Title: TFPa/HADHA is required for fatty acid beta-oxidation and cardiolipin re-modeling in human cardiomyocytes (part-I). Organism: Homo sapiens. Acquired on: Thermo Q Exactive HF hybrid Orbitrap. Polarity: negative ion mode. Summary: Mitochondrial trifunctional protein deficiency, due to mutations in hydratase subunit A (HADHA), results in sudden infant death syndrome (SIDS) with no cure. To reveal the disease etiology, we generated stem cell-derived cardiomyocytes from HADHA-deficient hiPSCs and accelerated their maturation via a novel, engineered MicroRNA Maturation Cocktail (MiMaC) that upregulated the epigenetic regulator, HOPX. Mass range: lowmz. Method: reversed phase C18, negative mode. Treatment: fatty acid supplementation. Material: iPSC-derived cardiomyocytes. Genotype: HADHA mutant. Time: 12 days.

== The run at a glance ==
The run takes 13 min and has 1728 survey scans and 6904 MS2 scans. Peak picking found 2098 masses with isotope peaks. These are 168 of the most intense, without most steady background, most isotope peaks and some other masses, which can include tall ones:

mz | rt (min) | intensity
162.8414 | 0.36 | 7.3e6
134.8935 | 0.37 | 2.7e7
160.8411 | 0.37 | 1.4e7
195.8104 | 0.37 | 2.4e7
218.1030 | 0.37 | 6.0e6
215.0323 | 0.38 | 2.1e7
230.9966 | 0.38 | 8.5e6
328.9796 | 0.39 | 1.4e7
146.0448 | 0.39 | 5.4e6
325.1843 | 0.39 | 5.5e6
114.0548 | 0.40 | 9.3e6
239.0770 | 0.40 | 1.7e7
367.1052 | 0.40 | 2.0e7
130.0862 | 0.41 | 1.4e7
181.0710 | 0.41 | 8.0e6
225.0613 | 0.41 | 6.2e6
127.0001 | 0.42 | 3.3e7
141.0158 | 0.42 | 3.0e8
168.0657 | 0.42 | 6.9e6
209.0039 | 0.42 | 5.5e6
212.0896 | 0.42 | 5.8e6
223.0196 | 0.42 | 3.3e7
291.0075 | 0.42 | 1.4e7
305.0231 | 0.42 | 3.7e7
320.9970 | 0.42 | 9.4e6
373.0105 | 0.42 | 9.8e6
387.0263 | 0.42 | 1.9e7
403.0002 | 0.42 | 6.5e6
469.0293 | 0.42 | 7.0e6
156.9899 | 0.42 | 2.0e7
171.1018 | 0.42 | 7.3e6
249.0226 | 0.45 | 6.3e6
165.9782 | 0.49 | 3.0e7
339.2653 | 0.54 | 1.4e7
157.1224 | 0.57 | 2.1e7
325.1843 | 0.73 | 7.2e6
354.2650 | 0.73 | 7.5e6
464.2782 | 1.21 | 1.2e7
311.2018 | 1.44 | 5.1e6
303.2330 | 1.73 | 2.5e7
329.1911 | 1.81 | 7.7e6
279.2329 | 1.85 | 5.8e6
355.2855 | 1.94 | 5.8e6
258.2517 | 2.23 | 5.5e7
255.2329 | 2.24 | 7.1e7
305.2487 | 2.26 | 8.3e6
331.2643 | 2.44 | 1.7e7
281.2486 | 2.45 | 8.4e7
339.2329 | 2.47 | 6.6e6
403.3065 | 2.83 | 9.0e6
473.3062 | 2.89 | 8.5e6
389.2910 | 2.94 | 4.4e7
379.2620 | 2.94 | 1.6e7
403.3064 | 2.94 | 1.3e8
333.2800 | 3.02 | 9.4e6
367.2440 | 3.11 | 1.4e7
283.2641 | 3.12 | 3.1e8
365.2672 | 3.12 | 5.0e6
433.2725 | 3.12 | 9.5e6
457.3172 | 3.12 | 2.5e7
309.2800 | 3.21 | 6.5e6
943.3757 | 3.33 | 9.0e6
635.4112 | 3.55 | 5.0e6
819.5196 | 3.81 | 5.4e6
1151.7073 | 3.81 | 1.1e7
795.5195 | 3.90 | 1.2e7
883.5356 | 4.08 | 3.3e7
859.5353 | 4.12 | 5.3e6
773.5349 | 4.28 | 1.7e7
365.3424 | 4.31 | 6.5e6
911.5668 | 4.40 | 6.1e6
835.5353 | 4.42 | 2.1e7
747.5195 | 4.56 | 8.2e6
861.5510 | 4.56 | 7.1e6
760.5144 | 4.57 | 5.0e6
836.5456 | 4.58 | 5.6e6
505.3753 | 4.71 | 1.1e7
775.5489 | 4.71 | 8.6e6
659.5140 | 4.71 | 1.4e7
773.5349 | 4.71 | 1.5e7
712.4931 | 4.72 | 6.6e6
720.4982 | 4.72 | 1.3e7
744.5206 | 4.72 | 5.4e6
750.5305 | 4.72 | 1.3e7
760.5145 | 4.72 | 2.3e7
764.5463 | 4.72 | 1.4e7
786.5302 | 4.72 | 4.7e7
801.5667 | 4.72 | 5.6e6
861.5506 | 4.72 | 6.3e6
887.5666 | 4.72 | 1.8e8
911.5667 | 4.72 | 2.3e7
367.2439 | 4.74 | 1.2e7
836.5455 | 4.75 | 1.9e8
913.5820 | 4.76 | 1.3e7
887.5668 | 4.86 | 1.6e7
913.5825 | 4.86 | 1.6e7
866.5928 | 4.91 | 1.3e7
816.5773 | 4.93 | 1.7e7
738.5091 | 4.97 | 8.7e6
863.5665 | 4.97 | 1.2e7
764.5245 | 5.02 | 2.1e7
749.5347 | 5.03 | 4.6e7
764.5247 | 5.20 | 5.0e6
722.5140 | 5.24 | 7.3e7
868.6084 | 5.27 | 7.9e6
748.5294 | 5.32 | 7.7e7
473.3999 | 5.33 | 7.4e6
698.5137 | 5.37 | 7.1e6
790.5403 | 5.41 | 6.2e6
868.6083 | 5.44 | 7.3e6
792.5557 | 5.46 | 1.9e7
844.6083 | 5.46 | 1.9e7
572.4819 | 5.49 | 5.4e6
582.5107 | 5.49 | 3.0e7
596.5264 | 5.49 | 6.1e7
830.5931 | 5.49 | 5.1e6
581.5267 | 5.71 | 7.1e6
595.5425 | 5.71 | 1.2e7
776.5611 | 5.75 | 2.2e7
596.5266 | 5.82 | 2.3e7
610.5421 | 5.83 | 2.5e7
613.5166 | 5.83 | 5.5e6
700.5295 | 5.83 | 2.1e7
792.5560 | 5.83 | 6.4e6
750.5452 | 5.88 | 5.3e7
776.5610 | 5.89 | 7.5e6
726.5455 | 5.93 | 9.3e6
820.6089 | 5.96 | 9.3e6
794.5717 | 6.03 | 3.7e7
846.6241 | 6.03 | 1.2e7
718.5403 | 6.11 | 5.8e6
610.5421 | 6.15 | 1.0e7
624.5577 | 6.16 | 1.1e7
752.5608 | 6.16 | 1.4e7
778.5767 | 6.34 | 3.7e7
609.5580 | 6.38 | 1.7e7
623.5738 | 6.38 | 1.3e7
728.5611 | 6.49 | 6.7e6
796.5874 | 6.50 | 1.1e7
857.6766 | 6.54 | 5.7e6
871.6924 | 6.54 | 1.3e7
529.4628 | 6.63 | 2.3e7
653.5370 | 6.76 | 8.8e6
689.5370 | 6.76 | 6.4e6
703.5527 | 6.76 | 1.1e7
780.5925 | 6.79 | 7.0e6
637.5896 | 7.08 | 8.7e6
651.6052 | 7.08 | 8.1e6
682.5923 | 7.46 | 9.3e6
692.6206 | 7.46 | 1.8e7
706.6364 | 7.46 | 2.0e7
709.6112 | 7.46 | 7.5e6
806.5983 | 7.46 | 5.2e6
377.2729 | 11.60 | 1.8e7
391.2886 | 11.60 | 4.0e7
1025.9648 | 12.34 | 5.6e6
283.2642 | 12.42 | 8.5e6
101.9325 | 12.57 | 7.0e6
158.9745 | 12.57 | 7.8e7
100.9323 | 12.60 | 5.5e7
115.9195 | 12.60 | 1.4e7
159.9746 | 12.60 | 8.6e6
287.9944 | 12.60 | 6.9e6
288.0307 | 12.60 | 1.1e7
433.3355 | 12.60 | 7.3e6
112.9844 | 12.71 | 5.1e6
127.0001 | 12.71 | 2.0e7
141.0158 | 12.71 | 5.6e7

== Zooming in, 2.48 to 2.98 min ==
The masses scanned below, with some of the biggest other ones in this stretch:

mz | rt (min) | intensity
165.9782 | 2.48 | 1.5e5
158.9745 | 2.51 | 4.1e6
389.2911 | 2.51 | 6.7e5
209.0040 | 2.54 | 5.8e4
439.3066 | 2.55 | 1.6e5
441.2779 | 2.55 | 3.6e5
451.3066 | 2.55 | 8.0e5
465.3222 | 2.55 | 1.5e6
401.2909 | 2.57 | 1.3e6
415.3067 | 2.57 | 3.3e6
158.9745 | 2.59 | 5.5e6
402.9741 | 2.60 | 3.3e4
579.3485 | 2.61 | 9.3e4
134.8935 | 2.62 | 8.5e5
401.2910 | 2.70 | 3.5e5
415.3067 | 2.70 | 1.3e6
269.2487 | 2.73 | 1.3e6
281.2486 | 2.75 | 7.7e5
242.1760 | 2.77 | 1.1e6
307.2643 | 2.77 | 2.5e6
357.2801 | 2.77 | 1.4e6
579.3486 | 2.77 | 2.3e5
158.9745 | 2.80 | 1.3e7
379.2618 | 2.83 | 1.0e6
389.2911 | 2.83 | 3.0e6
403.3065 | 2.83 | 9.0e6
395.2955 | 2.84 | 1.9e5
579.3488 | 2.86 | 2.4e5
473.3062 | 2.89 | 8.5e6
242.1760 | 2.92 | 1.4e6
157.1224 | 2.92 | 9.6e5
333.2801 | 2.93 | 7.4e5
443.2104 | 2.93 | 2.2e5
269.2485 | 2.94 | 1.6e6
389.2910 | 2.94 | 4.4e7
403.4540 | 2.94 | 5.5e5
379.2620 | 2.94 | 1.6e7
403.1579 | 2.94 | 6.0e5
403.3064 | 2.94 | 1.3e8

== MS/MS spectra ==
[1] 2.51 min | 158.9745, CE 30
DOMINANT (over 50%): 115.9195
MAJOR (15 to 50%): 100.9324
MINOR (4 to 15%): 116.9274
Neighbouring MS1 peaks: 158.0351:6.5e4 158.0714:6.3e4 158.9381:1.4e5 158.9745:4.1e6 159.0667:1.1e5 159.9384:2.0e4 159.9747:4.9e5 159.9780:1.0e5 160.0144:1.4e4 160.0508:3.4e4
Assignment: Likely inorganic or metal-containing ion.

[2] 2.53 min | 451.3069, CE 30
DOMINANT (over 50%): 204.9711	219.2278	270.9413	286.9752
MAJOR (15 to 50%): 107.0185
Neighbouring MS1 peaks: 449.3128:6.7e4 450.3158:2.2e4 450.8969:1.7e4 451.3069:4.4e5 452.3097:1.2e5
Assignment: Tentative composition C26H43O6-. Some main peaks are unassigned, so the spectrum may be mixed.

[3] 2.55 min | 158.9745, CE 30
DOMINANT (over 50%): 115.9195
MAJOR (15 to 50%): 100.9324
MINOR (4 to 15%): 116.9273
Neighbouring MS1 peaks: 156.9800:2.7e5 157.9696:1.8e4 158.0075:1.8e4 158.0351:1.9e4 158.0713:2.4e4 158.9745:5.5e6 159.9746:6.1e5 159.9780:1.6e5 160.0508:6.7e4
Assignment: Likely inorganic or metal-containing ion.

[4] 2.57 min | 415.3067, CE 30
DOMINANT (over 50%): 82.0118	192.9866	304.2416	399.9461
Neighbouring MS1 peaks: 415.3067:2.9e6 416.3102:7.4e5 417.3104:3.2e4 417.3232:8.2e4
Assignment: Tentative composition C23H43O6-. Some main peaks are unassigned, so the spectrum may be mixed.

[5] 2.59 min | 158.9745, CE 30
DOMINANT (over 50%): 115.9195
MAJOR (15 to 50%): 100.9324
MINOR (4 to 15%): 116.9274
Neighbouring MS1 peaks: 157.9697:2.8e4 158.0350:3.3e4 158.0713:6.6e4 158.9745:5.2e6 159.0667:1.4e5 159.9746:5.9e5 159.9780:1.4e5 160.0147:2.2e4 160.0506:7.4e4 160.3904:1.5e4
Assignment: Likely inorganic or metal-containing ion.

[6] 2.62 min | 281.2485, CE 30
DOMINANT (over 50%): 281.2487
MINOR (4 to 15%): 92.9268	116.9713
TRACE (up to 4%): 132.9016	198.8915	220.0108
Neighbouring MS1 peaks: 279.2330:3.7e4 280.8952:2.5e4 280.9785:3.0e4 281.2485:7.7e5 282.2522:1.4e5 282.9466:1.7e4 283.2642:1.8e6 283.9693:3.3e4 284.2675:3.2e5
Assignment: Likely inorganic or metal-containing ion. This scan alone may not settle the call.

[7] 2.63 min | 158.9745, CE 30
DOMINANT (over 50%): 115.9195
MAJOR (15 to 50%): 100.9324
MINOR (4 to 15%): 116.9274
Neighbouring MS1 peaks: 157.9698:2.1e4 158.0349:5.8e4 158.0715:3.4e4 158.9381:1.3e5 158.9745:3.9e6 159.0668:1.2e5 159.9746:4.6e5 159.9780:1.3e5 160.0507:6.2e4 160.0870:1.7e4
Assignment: Likely inorganic or metal-containing ion.

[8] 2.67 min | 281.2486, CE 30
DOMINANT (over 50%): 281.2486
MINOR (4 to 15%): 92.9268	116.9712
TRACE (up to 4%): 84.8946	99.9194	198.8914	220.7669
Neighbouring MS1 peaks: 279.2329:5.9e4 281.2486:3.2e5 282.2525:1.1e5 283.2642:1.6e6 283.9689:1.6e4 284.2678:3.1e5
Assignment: Likely inorganic or metal-containing ion.

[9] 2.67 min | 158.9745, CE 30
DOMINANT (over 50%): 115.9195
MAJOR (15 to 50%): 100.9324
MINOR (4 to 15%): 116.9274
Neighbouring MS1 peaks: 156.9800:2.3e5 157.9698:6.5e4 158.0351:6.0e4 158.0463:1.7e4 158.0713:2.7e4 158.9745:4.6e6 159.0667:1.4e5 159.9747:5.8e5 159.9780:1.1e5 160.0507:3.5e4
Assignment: Likely inorganic or metal-containing ion.

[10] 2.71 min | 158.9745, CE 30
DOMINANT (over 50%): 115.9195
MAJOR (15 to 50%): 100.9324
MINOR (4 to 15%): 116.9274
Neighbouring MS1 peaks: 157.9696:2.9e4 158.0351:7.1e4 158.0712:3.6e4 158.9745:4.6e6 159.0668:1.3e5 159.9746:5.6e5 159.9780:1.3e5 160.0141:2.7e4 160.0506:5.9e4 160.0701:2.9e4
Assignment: Likely inorganic or metal-containing ion.

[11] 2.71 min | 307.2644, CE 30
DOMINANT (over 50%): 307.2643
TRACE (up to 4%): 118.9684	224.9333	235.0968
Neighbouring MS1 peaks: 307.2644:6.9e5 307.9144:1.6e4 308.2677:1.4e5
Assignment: Tentative composition C20H35O2-.

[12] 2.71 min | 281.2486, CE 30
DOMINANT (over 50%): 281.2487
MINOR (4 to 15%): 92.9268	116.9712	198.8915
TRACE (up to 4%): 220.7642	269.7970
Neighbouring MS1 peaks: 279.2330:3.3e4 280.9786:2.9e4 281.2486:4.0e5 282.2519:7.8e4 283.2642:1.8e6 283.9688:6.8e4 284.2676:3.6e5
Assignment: Likely inorganic or metal-containing ion. This scan alone may not settle the call.

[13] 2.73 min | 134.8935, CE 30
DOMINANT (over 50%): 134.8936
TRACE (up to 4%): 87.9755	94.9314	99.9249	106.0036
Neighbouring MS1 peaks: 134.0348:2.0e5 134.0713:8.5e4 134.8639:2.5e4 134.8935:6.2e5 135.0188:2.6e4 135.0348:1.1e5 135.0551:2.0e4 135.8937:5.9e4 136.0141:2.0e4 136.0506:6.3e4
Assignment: Likely inorganic or metal-containing ion.

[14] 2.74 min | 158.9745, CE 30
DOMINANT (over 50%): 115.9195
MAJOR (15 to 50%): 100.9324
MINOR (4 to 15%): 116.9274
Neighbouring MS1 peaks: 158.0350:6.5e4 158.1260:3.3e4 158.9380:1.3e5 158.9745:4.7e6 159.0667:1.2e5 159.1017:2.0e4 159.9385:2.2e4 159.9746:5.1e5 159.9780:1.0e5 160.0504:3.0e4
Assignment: Likely inorganic or metal-containing ion.

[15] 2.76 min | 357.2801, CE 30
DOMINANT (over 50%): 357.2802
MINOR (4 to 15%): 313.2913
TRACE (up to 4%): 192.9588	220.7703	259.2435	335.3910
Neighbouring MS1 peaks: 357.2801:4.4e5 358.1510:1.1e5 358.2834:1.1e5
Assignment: Tentative composition C24H37O2-.

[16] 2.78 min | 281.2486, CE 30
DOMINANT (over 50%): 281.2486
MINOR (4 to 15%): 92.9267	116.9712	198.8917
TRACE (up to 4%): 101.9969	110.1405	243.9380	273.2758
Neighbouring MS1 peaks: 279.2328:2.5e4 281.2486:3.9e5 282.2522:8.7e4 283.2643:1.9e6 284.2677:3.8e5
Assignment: Tentative composition C18H33O2-.

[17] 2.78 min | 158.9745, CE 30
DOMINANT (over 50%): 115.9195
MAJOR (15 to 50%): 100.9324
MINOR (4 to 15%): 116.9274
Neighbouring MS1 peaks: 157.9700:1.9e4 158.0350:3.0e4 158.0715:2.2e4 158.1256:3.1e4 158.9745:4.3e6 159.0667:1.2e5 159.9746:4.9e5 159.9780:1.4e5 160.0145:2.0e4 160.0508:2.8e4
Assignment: Likely inorganic or metal-containing ion.

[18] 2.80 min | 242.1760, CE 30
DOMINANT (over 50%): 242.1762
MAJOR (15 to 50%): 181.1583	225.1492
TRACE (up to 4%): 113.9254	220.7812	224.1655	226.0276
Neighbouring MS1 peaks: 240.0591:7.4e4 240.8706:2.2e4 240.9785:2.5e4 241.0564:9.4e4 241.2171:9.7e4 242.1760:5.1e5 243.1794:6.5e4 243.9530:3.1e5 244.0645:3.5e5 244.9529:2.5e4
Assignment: Likely formula C13H25NO3 ([M-H]-, ion C13H24NO3-). This scan alone may not settle the call.
Possible structures for C13H25NO3 [M-H]- (probability): 13-amino-13-oxotridecanoic acid, NC(=O)CCCCCCCCCCCC(=O)O (in silico): 0.15; none of these: 0.85
Peak formulas, by exact mass: 224.1655 C13H22NO2- loss of H2O; 225.1492 C13H21O3- loss of NH3; 242.1762 C13H24NO3- precursor

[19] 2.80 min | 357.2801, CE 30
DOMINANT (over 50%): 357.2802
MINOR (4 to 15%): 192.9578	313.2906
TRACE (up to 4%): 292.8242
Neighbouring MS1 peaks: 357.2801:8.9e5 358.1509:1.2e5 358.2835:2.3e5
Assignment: Likely formula C24H38O2 ([M-H]-, ion C24H37O2-).
Peak formulas, by exact mass: 313.2906 C23H37- loss of CO2; 357.2802 C24H37O2- precursor

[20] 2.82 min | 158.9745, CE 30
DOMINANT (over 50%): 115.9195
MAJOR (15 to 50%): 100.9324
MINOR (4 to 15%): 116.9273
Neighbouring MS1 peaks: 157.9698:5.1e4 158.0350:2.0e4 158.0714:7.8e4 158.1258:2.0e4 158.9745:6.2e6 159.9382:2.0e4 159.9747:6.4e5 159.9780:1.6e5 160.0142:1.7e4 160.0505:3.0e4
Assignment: Likely inorganic or metal-containing ion.

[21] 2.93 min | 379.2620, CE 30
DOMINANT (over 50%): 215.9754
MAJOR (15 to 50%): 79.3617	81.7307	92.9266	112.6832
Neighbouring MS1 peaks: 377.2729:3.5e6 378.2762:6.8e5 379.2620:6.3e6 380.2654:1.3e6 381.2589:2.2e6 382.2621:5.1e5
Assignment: Tentative composition C24H36NaO2-. Another ion of the same compound would help confirm this. Some main peaks are unassigned, so the spectrum may be mixed.

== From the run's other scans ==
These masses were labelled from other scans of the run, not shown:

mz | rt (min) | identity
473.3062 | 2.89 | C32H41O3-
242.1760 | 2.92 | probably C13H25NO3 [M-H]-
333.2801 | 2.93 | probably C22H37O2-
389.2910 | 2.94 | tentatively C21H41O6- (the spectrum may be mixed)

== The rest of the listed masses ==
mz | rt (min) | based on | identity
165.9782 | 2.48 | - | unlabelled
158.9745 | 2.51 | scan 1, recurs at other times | probably an inorganic or metal-containing ion (perhaps background, or a peak's tail)
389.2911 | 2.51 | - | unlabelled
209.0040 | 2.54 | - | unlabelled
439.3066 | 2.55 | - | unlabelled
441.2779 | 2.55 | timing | probably [M+Cl]- of the molecule that gives 451.3066 (tentatively C25H42O4)
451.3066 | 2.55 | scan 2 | tentatively C26H43O6- (the spectrum may be mixed), which with 465.3222 and 441.2779 fits [M+HCOO]- of C25H42O4
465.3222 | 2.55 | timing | probably [M+CH3COO]- of the molecule that gives 451.3066 (tentatively C25H42O4)
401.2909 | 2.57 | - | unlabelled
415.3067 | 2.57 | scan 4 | tentatively C23H43O6- (the spectrum may be mixed)
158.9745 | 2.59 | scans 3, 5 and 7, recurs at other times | probably an inorganic or metal-containing ion (perhaps background, or a peak's tail)
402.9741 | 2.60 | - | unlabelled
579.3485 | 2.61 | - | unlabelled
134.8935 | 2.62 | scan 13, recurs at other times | probably an inorganic or metal-containing ion (perhaps background, or a peak's tail)
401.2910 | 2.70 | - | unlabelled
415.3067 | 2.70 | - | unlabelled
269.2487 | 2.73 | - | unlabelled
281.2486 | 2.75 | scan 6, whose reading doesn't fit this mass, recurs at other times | unlabelled (perhaps background, or a peak's tail)
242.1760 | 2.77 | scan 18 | probably C13H25NO3 [M-H]-
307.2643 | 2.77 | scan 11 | tentatively C20H35O2-
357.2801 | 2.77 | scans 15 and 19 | probably C24H38O2 [M-H]-
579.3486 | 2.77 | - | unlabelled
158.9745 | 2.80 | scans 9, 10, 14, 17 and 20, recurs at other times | probably an inorganic or metal-containing ion (perhaps background, or a peak's tail)
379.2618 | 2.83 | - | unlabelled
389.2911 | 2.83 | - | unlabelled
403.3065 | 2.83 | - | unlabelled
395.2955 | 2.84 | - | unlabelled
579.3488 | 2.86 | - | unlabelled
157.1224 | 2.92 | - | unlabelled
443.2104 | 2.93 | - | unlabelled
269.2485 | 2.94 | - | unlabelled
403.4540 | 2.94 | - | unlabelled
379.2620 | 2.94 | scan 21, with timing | tentatively C24H36NaO2- (the spectrum may be mixed), though it may just be [M+Cl]- of the molecule that gives 389.2910 (tentatively C20H40O4)
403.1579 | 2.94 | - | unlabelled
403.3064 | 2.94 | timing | probably [M+CH3COO]- of the molecule that gives 389.2910 (tentatively C20H40O4)

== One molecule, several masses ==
- At 2.55 min, 3 masses probably come from one molecule, C25H42O4: 451.3066 [M+HCOO]-, 465.3222 [M+CH3COO]- and 441.2779 [M+Cl]-.
- At 2.94 min, 2 masses probably come from one molecule, C20H40O4: 389.2910 [M+HCOO]- and 403.3064 [M+CH3COO]-.